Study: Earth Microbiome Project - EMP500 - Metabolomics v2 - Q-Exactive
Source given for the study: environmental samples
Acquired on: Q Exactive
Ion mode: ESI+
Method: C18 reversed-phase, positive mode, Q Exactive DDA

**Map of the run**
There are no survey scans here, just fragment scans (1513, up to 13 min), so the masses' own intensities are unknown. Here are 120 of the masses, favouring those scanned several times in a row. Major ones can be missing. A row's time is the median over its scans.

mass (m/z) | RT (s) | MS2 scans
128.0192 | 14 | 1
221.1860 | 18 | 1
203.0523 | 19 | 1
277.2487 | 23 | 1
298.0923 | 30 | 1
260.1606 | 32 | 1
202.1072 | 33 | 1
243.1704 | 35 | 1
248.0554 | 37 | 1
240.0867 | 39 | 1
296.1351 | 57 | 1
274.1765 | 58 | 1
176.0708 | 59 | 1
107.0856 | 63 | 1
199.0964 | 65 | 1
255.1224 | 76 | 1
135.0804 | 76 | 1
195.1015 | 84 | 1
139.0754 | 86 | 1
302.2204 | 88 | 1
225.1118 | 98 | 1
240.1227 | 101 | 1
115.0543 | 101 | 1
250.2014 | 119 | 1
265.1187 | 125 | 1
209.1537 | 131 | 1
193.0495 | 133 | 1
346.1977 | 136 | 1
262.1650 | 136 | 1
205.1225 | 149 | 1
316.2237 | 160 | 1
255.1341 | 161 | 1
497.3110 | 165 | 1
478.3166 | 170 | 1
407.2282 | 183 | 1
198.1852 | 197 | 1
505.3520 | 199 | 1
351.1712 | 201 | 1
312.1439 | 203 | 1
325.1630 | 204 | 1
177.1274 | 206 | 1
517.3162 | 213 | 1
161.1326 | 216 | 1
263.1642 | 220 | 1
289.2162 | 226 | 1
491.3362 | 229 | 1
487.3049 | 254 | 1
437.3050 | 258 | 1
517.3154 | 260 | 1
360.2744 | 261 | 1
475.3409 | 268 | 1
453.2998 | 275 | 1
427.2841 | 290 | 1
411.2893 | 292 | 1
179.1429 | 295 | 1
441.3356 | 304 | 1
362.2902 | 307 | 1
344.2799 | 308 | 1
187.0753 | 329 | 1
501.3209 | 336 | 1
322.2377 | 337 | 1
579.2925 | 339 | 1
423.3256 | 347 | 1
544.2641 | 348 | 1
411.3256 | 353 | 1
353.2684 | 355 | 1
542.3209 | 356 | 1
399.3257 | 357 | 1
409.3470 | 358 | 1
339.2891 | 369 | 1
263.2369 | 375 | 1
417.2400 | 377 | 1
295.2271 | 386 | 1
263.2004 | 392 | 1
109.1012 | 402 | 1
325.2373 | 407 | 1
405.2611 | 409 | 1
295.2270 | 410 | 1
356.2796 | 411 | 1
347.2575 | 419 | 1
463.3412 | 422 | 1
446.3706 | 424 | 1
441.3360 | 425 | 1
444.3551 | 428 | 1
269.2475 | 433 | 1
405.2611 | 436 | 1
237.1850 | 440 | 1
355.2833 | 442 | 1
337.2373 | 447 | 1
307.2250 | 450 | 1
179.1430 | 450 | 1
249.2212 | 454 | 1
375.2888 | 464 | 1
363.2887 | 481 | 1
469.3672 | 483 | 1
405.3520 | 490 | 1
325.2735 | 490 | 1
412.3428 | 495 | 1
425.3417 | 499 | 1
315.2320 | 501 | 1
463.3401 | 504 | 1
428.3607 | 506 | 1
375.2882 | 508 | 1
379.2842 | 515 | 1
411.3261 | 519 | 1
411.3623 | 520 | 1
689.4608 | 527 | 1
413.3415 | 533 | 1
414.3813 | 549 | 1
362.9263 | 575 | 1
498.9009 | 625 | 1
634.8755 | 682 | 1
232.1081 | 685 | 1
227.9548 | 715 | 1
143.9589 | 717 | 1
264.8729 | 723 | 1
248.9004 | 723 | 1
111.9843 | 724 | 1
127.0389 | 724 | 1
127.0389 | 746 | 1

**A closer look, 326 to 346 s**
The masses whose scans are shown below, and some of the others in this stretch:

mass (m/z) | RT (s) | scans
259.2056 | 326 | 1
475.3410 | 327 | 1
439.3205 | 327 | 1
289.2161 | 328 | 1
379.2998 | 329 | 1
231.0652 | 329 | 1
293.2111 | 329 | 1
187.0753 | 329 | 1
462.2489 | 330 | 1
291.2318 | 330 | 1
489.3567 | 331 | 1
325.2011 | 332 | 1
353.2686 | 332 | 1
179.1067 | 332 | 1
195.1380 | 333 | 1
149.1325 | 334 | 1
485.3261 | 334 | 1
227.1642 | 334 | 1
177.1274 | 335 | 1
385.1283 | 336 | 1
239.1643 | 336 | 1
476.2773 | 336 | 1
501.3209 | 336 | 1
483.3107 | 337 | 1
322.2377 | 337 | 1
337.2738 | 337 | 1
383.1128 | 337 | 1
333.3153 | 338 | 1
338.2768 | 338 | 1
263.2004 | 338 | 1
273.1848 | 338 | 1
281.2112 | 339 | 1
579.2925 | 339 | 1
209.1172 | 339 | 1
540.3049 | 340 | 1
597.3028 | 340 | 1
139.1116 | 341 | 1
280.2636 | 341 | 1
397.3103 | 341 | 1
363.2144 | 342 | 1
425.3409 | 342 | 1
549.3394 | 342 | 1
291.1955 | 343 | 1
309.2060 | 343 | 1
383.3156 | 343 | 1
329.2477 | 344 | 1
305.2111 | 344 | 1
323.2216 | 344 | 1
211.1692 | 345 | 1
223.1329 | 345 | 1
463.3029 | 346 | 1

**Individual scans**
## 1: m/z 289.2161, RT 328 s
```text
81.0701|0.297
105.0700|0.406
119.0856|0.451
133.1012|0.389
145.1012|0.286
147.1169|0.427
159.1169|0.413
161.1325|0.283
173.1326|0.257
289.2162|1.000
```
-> Ion formula C19H29O2+; adduct and structure open.
Annotated peaks: m/z 81.0701 C6H9+; m/z 105.0700 C8H9+ (loss of C11H20O2); m/z 119.0856 C9H11+ (loss of C10H18O2); m/z 173.1326 C13H17+ (loss of C6H12O2); m/z 289.2162 precursor

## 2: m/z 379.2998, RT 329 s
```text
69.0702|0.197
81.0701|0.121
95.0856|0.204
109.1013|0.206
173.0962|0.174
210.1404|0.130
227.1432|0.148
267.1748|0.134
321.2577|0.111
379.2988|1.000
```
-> Ion formula probably C27H39O+. Another ion of the same compound would help confirm this.
Annotated peaks: m/z 69.0702 C5H9+; m/z 81.0701 C6H9+; m/z 95.0856 C7H11+; m/z 109.1013 C8H13+; m/z 173.0962 C12H13O+; m/z 210.1404 C16H18+•; m/z 227.1432 C16H19O+ (loss of C11H20); m/z 267.1748 C19H23O+ (loss of C8H16); m/z 321.2577 C24H33+ (loss of C3H6O); m/z 379.2988 precursor

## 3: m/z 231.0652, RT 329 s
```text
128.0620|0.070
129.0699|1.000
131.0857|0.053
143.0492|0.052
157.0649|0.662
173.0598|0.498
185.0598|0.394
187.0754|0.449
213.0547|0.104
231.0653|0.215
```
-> Ion formula C13H11O4+; adduct and structure open.
Annotated peaks: m/z 129.0699 C10H9+ (loss of C3H2O4); m/z 143.0492 C10H7O+ (loss of C3H4O3); m/z 157.0649 C11H9O+ (loss of C2H2O3); m/z 173.0598 C11H9O2+ (loss of C2H2O2); m/z 185.0598 C12H9O2+ (loss of CH2O2); m/z 187.0754 C12H11O2+ (loss of CO2); m/z 213.0547 C13H9O3+ (loss of H2O); m/z 231.0653 precursor
Possible structures (probability): O=C1OCC2C1Cc1cc3c(cc1C2O)OCO3 as [M+H-H2O]+: 0.29; O=C1OCC2Cc3cc4c(cc3C=C12)OCO4 as [M+H]+ (in silico): 0.05; something else: 0.66

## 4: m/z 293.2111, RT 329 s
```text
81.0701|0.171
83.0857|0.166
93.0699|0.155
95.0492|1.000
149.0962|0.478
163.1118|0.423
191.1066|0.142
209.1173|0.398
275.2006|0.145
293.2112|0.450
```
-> Ion formula C18H29O3+; adduct and structure open.
Annotated peaks: m/z 81.0701 C6H9+; m/z 83.0857 C6H11+; m/z 93.0699 C7H9+; m/z 95.0492 C6H7O+ (loss of C12H22O2); m/z 149.0962 C10H13O+ (loss of C8H16O2); m/z 163.1118 C11H15O+ (loss of C7H14O2); m/z 191.1066 C12H15O2+ (loss of C6H14O); m/z 209.1173 C12H17O3+ (loss of C6H12); m/z 275.2006 C18H27O2+ (loss of H2O); m/z 293.2112 precursor

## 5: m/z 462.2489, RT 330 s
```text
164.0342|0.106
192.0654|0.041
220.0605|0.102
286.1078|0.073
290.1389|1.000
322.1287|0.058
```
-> Ion formula probably C25H36NO7+.
Annotated peaks: m/z 164.0342 C8H6NO3+; m/z 192.0654 C10H10NO3+; m/z 220.0605 C11H10NO4+; m/z 286.1078 C16H16NO4+ (loss of C9H20O3); m/z 290.1389 C16H20NO4+ (loss of C9H16O3); m/z 322.1287 C16H20NO6+ (loss of C9H16O)

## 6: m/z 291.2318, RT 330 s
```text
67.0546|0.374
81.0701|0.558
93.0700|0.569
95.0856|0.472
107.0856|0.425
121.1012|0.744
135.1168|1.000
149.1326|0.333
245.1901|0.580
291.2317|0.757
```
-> Ion formula C19H31O2+; adduct and structure open.
Annotated peaks: m/z 67.0546 C5H7+; m/z 81.0701 C6H9+; m/z 93.0700 C7H9+ (loss of C12H22O2); m/z 95.0856 C7H11+ (loss of C12H20O2); m/z 107.0856 C8H11+ (loss of C11H20O2); m/z 149.1326 C11H17+ (loss of C8H14O2); m/z 245.1901 C17H25O+ (loss of C2H6O); m/z 291.2317 precursor

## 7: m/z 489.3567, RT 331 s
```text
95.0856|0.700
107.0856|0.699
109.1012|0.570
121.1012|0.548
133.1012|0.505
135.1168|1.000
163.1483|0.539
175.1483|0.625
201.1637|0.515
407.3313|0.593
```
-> Ion formula C30H49O5+; adduct and structure open.
Annotated peaks: m/z 95.0856 C7H11+; m/z 107.0856 C8H11+; m/z 109.1012 C8H13+; m/z 163.1483 C12H19+; m/z 175.1483 C13H19+; m/z 201.1637 C15H21+; m/z 407.3313 C29H43O+

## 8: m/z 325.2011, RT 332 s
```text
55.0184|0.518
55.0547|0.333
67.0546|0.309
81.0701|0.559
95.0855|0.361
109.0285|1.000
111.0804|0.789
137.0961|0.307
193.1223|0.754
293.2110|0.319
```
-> Ion formula C18H29O5+; adduct and structure open.
Annotated peaks: m/z 55.0184 C3H3O+; m/z 55.0547 C4H7+; m/z 67.0546 C5H7+; m/z 81.0701 C6H9+; m/z 95.0855 C7H11+; m/z 109.0285 C6H5O2+; m/z 111.0804 C7H11O+; m/z 137.0961 C9H13O+ (loss of C9H16O4); m/z 193.1223 C12H17O2+ (loss of C6H12O3)

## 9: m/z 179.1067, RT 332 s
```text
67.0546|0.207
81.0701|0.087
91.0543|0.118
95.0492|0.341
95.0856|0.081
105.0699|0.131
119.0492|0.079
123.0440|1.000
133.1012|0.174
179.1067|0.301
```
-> Likely formula C11H14O2 ([M+H]+, ion C11H15O2+).
Annotated peaks: m/z 67.0546 C5H7+ (loss of C6H8O2); m/z 81.0701 C6H9+ (loss of C5H6O2); m/z 91.0543 C7H7+ (loss of C4H8O2); m/z 95.0492 C6H7O+ (loss of C5H8O); m/z 95.0856 C7H11+ (loss of C4H4O2); m/z 105.0699 C8H9+ (loss of C3H6O2); m/z 119.0492 C8H7O+ (loss of C3H8O); m/z 123.0440 C7H7O2+ (loss of C4H8); m/z 179.1067 precursor

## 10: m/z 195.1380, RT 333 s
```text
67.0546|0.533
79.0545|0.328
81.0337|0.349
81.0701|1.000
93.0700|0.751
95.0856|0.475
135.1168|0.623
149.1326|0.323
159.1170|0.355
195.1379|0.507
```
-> Ion formula C12H19O2+; adduct and structure open.
Annotated peaks: m/z 67.0546 C5H7+ (loss of C7H12O2); m/z 79.0545 C6H7+ (loss of C6H12O2); m/z 81.0337 C5H5O+ (loss of C7H14O); m/z 81.0701 C6H9+ (loss of C6H10O2); m/z 93.0700 C7H9+ (loss of C5H10O2); m/z 95.0856 C7H11+ (loss of C5H8O2); m/z 149.1326 C11H17+ (loss of CH2O2); m/z 195.1379 precursor

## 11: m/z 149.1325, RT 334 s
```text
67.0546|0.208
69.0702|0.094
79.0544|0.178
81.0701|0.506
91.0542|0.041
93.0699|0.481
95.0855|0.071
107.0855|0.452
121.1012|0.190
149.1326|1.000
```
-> Ion formula C11H17+; adduct and structure open.
Annotated peaks: m/z 67.0546 C5H7+ (loss of C6H10); m/z 69.0702 C5H9+ (loss of C6H8); m/z 79.0544 C6H7+ (loss of C5H10); m/z 81.0701 C6H9+ (loss of C5H8); m/z 91.0542 C7H7+ (loss of C4H10); m/z 93.0699 C7H9+ (loss of C4H8); m/z 95.0855 C7H11+ (loss of C4H6); m/z 107.0855 C8H11+ (loss of C3H6); m/z 149.1326 precursor

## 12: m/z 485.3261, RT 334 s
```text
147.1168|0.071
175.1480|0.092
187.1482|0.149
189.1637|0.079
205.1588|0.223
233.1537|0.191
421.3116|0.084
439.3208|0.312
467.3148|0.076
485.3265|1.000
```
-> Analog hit: Asiatic Acid | CC1CCC2(C(=O)O)CCC3(C)C(=CCC4C5(C)CC(O)C(O)C(C)(CO)C5CCC43C)C2C1C | [M+H-H2O]+ | delta +13.9793 | +O -H2. That gives C30H45O5+. The link is tentative.
Annotated peaks: m/z 175.1480 C13H19+; m/z 187.1482 C14H19+; m/z 189.1637 C14H21+; m/z 205.1588 C14H21O+; m/z 233.1537 C15H21O2+; m/z 439.3208 C29H43O3+ (loss of CH2O2); m/z 467.3148 C30H43O4+ (loss of H2O); m/z 485.3265 precursor

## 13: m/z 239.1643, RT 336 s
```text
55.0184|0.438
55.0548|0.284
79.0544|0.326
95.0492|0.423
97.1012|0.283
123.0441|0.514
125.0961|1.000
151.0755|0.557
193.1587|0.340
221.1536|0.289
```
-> Ion formula C14H23O3+; adduct and structure open.
Annotated peaks: m/z 55.0184 C3H3O+ (loss of C11H20O2); m/z 55.0548 C4H7+ (loss of C10H16O3); m/z 79.0544 C6H7+ (loss of C8H16O3); m/z 95.0492 C6H7O+ (loss of C8H16O2); m/z 97.1012 C7H13+ (loss of C7H10O3); m/z 123.0441 C7H7O2+ (loss of C7H16O); m/z 125.0961 C8H13O+ (loss of C6H10O2); m/z 151.0755 C9H11O2+ (loss of C5H12O); m/z 193.1587 C13H21O+ (loss of CH2O2); m/z 221.1536 C14H21O2+ (loss of H2O)

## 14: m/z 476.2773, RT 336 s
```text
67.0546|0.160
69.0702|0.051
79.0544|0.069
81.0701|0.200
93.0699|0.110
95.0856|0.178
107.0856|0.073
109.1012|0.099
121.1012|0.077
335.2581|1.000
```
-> Level 3: LPE 18:3 | C23H42NO7P | [M+H]+.
Annotated peaks: m/z 67.0546 C5H7+; m/z 69.0702 C5H9+; m/z 79.0544 C6H7+; m/z 81.0701 C6H9+; m/z 93.0699 C7H9+; m/z 95.0856 C7H11+; m/z 107.0856 C8H11+; m/z 109.1012 C8H13+; m/z 335.2581 C21H35O3+ (loss of C2H8NO4P)

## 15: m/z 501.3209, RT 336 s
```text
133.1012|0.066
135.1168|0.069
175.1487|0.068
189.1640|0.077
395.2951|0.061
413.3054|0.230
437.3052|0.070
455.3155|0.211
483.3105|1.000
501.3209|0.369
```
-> Ion formula C30H45O6+; adduct and structure open.
Annotated peaks: m/z 175.1487 C13H19+; m/z 189.1640 C14H21+; m/z 395.2951 C27H39O2+ (loss of C3H6O4); m/z 413.3054 C27H41O3+ (loss of C3H4O3); m/z 437.3052 C29H41O3+ (loss of CH2O2 + H2O); m/z 455.3155 C29H43O4+ (loss of CH2O2); m/z 483.3105 C30H43O5+ (loss of H2O); m/z 501.3209 precursor

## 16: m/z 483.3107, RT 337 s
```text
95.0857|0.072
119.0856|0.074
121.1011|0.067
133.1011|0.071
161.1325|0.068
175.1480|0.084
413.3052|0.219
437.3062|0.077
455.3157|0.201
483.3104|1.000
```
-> Ion formula probably C30H43O5+.
Annotated peaks: m/z 95.0857 C7H11+; m/z 119.0856 C9H11+; m/z 175.1480 C13H19+; m/z 413.3052 C27H41O3+ (loss of C3H2O2); m/z 437.3062 C29H41O3+ (loss of CH2O2); m/z 455.3157 C29H43O4+ (loss of CO); m/z 483.3104 precursor

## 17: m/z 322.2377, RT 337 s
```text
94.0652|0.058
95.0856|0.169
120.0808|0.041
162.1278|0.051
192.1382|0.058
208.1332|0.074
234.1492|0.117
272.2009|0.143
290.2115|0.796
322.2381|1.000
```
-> Ion formula C19H32NO3+; adduct and structure open.
Annotated peaks: m/z 94.0652 C6H8N+; m/z 95.0856 C7H11+; m/z 120.0808 C8H10N+; m/z 162.1278 C11H16N+ (loss of C8H16O3); m/z 192.1382 C12H18NO+ (loss of C7H14O2); m/z 208.1332 C12H18NO2+ (loss of C7H14O); m/z 234.1492 C14H20NO2+ (loss of C5H12O); m/z 272.2009 C18H26NO+; m/z 290.2115 C18H28NO2+ (loss of CH4O); m/z 322.2381 precursor

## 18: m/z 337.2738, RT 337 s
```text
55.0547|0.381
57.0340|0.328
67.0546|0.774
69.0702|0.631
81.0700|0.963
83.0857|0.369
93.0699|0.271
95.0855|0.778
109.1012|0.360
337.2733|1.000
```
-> Ion formula C21H37O3+; adduct and structure open.
Annotated peaks: m/z 55.0547 C4H7+; m/z 57.0340 C3H5O+; m/z 67.0546 C5H7+; m/z 69.0702 C5H9+; m/z 81.0700 C6H9+; m/z 83.0857 C6H11+; m/z 93.0699 C7H9+; m/z 95.0855 C7H11+; m/z 109.1012 C8H13+; m/z 337.2733 precursor

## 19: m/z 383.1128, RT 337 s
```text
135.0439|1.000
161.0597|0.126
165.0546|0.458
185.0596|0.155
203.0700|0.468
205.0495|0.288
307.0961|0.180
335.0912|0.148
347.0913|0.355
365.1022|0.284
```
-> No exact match. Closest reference: Kaerophyllin, COc1ccc(C=C2C(=O)OCC2Cc2ccc3c(c2)OCO3)cc1OC ([M+H]+ 369.1333), shifted by +13.9793 (+O -H2). Likely C21H18O7, observed as [M+H]+. The formula is firmer than the structure.
Annotated peaks: m/z 135.0439 C8H7O2+; m/z 161.0597 C10H9O2+; m/z 165.0546 C9H9O3+; m/z 185.0596 C12H9O2+ (loss of C9H10O5); m/z 203.0700 C12H11O3+ (loss of C9H8O4); m/z 205.0495 C11H9O4+ (loss of C10H10O3); m/z 307.0961 C19H15O4+ (loss of C2H4O3); m/z 347.0913 C21H15O5+ (loss of 2 H2O); m/z 365.1022 C21H17O6+ (loss of H2O)

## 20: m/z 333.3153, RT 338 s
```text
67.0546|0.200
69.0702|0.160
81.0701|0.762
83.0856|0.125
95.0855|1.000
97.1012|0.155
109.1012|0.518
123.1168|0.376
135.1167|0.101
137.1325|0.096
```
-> Ion formula C23H41O+; adduct and structure open.
Annotated peaks: m/z 67.0546 C5H7+; m/z 69.0702 C5H9+; m/z 81.0701 C6H9+; m/z 83.0856 C6H11+; m/z 95.0855 C7H11+; m/z 97.1012 C7H13+; m/z 109.1012 C8H13+; m/z 137.1325 C10H17+ (loss of C13H24O)

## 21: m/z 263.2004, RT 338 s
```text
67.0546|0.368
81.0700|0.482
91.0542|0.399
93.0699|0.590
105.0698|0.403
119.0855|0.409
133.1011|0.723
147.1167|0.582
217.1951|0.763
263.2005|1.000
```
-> Ion formula C17H27O2+; adduct and structure open.
Annotated peaks: m/z 67.0546 C5H7+ (loss of C12H20O2); m/z 81.0700 C6H9+ (loss of C11H18O2); m/z 91.0542 C7H7+ (loss of C10H20O2); m/z 93.0699 C7H9+ (loss of C10H18O2); m/z 105.0698 C8H9+ (loss of C9H18O2); m/z 119.0855 C9H11+ (loss of C8H16O2); m/z 217.1951 C16H25+ (loss of CH2O2); m/z 263.2005 precursor

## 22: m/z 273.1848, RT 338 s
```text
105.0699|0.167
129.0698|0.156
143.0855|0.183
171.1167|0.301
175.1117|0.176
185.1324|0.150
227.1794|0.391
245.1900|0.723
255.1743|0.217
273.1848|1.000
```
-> Ion formula C18H25O2+; adduct and structure open.
Annotated peaks: m/z 105.0699 C8H9+ (loss of C10H16O2); m/z 129.0698 C10H9+ (loss of C8H16O2); m/z 143.0855 C11H11+ (loss of C7H14O2); m/z 171.1167 C13H15+ (loss of C5H10O2); m/z 175.1117 C12H15O+ (loss of C6H10O); m/z 185.1324 C14H17+ (loss of C4H8O2); m/z 227.1794 C17H23+ (loss of CH2O2); m/z 245.1900 C17H25O+ (loss of CO); m/z 255.1743 C18H23O+ (loss of H2O); m/z 273.1848 precursor

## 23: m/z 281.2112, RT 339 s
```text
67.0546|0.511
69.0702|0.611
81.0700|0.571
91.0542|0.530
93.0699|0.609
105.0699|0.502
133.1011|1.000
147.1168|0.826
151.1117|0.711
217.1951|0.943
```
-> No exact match. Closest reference: FA 18:3;O ([M+H]+ 295.2268), shifted by -14.0157 (-CH2). Likely C17H28O3, observed as [M+H]+. Reads as one CH2 fewer (demethylated form or lower homolog). The formula is firmer than the structure.
Annotated peaks: m/z 67.0546 C5H7+; m/z 69.0702 C5H9+; m/z 81.0700 C6H9+; m/z 91.0542 C7H7+ (loss of C10H22O3); m/z 93.0699 C7H9+ (loss of C10H20O3); m/z 105.0699 C8H9+ (loss of C9H20O3); m/z 151.1117 C10H15O+ (loss of C7H14O2)

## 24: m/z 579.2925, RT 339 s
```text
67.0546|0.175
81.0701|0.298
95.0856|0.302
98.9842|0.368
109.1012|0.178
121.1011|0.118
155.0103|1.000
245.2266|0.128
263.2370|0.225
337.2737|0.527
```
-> Ion formula probably C27H48O11P+.
Annotated peaks: m/z 67.0546 C5H7+; m/z 81.0701 C6H9+; m/z 95.0856 C7H11+; m/z 98.9842 H4O4P+; m/z 109.1012 C8H13+; m/z 155.0103 C3H8O5P+; m/z 245.2266 C18H29+; m/z 263.2370 C18H31O+; m/z 337.2737 C21H37O3+

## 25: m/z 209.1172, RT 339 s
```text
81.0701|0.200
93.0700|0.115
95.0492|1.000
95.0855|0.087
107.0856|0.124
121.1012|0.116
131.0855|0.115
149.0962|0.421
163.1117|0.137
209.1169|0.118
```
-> Ion formula C12H17O3+; adduct and structure open.
Annotated peaks: m/z 81.0701 C6H9+ (loss of C6H8O3); m/z 93.0700 C7H9+ (loss of C5H8O3); m/z 95.0492 C6H7O+ (loss of C6H10O2); m/z 95.0855 C7H11+ (loss of C5H6O3); m/z 107.0856 C8H11+ (loss of C4H6O3); m/z 149.0962 C10H13O+ (loss of C2H4O2); m/z 163.1117 C11H15O+ (loss of CH2O2); m/z 209.1169 precursor

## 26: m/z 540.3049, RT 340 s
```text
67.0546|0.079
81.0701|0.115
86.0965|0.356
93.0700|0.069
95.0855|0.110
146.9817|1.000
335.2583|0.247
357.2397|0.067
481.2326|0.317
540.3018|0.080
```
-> Tentatively the lipid LPC 18:3 (C26H48NO7P, [M+Na]+).
Annotated peaks: m/z 67.0546 C5H7+; m/z 81.0701 C6H9+; m/z 86.0965 C5H12N+; m/z 93.0700 C7H9+; m/z 95.0855 C7H11+; m/z 146.9817 C2H5NaO4P+; m/z 335.2583 C21H35O3+; m/z 481.2326 C23H39NaO7P+ (loss of C3H9N); m/z 540.3018 precursor

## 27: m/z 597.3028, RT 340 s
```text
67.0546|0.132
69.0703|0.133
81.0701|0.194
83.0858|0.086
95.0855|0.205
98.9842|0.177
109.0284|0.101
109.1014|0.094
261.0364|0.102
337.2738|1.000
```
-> Tentatively the lipid LPI 18:2 (C27H49O12P, [M+H]+).
Annotated peaks: m/z 67.0546 C5H7+; m/z 69.0703 C5H9+; m/z 81.0701 C6H9+; m/z 83.0858 C6H11+; m/z 95.0855 C7H11+; m/z 98.9842 H4O4P+; m/z 109.0284 C6H5O2+; m/z 109.1014 C8H13+; m/z 261.0364 C6H14O9P+; m/z 337.2738 C21H37O3+

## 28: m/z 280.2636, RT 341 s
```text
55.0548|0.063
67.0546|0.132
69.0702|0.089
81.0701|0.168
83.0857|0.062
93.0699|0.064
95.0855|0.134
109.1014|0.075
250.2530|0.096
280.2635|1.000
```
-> Tentatively the lipid SPB 18:2;O2 (C18H35NO2, [M+H-H2O]+).
Annotated peaks: m/z 55.0548 C4H7+; m/z 67.0546 C5H7+; m/z 69.0702 C5H9+; m/z 81.0701 C6H9+ (loss of C12H25NO); m/z 83.0857 C6H11+ (loss of C12H23NO); m/z 93.0699 C7H9+ (loss of C11H25NO); m/z 95.0855 C7H11+ (loss of C11H23NO); m/z 109.1014 C8H13+ (loss of C10H21NO); m/z 250.2530 C17H32N+ (loss of CH2O); m/z 280.2635 precursor

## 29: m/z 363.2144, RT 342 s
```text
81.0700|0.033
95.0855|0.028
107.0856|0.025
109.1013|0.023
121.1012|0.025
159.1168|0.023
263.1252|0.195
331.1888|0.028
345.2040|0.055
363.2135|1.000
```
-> Ion formula probably C19H32NaO5+. A better scan would help confirm this.
Annotated peaks: m/z 81.0700 C6H9+; m/z 95.0855 C7H11+; m/z 107.0856 C8H11+; m/z 109.1013 C8H13+; m/z 263.1252 C13H20NaO4+ (loss of C6H12O); m/z 331.1888 C18H28NaO4+ (loss of CH4O); m/z 345.2040 C19H30NaO4+ (loss of H2O); m/z 363.2135 precursor

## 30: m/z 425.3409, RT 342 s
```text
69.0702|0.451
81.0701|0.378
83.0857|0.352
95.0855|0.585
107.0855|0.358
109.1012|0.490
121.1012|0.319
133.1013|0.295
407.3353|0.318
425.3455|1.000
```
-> Formula candidates: C29H45O2+ 0.83. Assuming C29H45O2+: fragments: 109.1012 C8H13+, 107.0855 C8H11+, 95.0855 C7H11+, 83.0857 C6H11+, 81.0701 C6H9+, 69.0702 C5H9+.

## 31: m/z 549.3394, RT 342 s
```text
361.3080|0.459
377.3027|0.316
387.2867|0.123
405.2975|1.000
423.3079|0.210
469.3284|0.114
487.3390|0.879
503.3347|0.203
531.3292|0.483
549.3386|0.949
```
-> Likely formula C29H50O8 ([M+Na]+, ion C29H50NaO8+).
Annotated peaks: m/z 361.3080 C22H42NaO2+ (loss of C7H8O6); m/z 377.3027 C22H42NaO3+ (loss of C7H8O5); m/z 387.2867 C23H40NaO3+ (loss of C6H10O5); m/z 405.2975 C23H42NaO4+ (loss of C6H8O4); m/z 423.3079 C23H44NaO5+ (loss of C6H6O3); m/z 469.3284 C28H46NaO4+ (loss of CH4O4); m/z 487.3390 C28H48NaO5+ (loss of CH2O3); m/z 503.3347 C28H48NaO6+ (loss of CH2O2); m/z 531.3292 C29H48NaO7+ (loss of H2O); m/z 549.3386 precursor

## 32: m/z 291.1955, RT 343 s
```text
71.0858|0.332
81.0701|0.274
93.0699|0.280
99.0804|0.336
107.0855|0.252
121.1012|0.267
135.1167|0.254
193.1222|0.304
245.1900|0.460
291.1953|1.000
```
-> Ion formula C18H27O3+; adduct and structure open.
Annotated peaks: m/z 71.0858 C5H11+; m/z 81.0701 C6H9+; m/z 93.0699 C7H9+ (loss of C11H18O3); m/z 99.0804 C6H11O+ (loss of C12H16O2); m/z 107.0855 C8H11+ (loss of C10H16O3); m/z 193.1222 C12H17O2+ (loss of C6H10O); m/z 245.1900 C17H25O+ (loss of CH2O2); m/z 291.1953 precursor

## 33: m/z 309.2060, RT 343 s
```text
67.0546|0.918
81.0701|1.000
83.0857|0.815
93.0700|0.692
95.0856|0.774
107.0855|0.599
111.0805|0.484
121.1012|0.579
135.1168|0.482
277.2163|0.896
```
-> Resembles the [M+H]+ spectrum of FA 18:3;O (m/z 295.2268); the precursor differs by +O -H2. So [M+H]+ of C18H28O4. Reads as CH2 oxidized to a carbonyl. The scaffold is a hypothesis.
Annotated peaks: m/z 67.0546 C5H7+; m/z 81.0701 C6H9+; m/z 83.0857 C6H11+; m/z 93.0700 C7H9+; m/z 95.0856 C7H11+; m/z 107.0855 C8H11+; m/z 111.0805 C7H11O+ (loss of C11H18O3)

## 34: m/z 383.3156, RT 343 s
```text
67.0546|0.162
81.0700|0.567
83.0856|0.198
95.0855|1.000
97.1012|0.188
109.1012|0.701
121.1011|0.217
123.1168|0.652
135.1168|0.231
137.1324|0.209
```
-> Ion formula C23H43O4+; adduct and structure open.
Annotated peaks: m/z 67.0546 C5H7+; m/z 81.0700 C6H9+; m/z 83.0856 C6H11+; m/z 95.0855 C7H11+; m/z 97.1012 C7H13+; m/z 109.1012 C8H13+; m/z 137.1324 C10H17+

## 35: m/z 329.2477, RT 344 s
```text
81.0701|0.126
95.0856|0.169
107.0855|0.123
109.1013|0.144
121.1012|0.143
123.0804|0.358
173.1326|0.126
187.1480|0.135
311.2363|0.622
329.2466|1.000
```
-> Ion formula C22H33O2+; adduct and structure open.
Annotated peaks: m/z 81.0701 C6H9+; m/z 95.0856 C7H11+; m/z 107.0855 C8H11+; m/z 109.1013 C8H13+; m/z 123.0804 C8H11O+; m/z 173.1326 C13H17+ (loss of C9H16O2); m/z 187.1480 C14H19+ (loss of C8H14O2); m/z 311.2363 C22H31O+ (loss of H2O); m/z 329.2466 precursor

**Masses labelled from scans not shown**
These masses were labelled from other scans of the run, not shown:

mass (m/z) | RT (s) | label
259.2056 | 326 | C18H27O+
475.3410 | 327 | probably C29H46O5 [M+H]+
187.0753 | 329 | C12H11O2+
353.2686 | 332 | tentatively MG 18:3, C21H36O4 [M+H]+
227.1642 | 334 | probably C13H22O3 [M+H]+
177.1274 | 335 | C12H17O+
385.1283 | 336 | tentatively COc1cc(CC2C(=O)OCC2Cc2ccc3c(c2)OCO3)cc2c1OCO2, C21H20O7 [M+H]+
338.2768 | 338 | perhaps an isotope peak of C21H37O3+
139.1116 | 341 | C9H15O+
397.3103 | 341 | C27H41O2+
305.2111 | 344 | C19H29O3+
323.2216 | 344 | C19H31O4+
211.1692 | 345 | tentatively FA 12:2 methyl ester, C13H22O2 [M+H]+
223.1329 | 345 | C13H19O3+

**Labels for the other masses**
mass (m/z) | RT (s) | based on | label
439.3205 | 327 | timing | probably [M+H-2H2O]+ of the molecule that gives 475.3410 (C29H46O5)
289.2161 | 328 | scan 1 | C19H29O2+
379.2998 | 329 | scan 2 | tentatively C27H39O+
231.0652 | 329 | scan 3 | C13H11O4+
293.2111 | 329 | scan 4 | C18H29O3+
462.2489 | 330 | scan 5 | tentatively C25H36NO7+
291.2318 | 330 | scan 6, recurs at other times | C19H31O2+ (perhaps background, or a peak's tail)
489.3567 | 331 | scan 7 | C30H49O5+
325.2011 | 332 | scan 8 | C18H29O5+
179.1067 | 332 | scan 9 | probably C11H14O2 [M+H]+
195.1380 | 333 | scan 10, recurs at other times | C12H19O2+ (perhaps background, or a peak's tail)
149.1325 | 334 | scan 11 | C11H17+
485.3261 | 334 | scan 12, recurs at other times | C30H45O5+ (perhaps background, or a peak's tail)
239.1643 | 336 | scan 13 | C14H23O3+
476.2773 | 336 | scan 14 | LPE 18:3, C23H42NO7P [M+H]+
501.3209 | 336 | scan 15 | C30H45O6+
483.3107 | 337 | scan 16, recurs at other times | tentatively C30H43O5+ (perhaps background, or a peak's tail)
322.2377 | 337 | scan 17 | C19H32NO3+
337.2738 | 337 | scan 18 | C21H37O3+
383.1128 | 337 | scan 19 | probably C21H18O7 [M+H]+
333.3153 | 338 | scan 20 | C23H41O+
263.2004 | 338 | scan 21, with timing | probably [M+H-H2O]+ of the molecule that gives 281.2112 (C17H28O3)
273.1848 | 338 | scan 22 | C18H25O2+
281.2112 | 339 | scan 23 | probably C17H28O3 [M+H]+
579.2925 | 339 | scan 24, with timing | probably [M+H-H2O]+ of the molecule that gives 597.3028 (tentatively LPI 18:2)
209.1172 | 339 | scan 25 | C12H17O3+
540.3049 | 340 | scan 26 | tentatively LPC 18:3, C26H48NO7P [M+Na]+
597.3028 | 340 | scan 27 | tentatively LPI 18:2, C27H49O12P [M+H]+
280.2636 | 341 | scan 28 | tentatively SPB 18:2;O2, C18H35NO2 [M+H-H2O]+
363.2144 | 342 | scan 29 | tentatively C19H32NaO5+
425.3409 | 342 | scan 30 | no label
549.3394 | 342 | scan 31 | probably C29H50O8 [M+Na]+
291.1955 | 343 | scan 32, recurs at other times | C18H27O3+ (perhaps background, or a peak's tail)
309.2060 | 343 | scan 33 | probably C18H28O4 [M+H]+
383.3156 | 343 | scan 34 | C23H43O4+
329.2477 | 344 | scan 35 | C22H33O2+
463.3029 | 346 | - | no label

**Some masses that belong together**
- At 327 s, 2 masses probably come from one molecule, C29H46O5: 475.3410 [M+H]+ and 439.3205 [M+H-2H2O]+.
- At 339 s, 2 masses probably come from one molecule, C17H28O3: 281.2112 [M+H]+ and 263.2004 [M+H-H2O]+.
- At 340 s, 2 masses probably come from one molecule, tentatively LPI 18:2 (C27H49O12P): 597.3028 [M+H]+ and 579.2925 [M+H-H2O]+.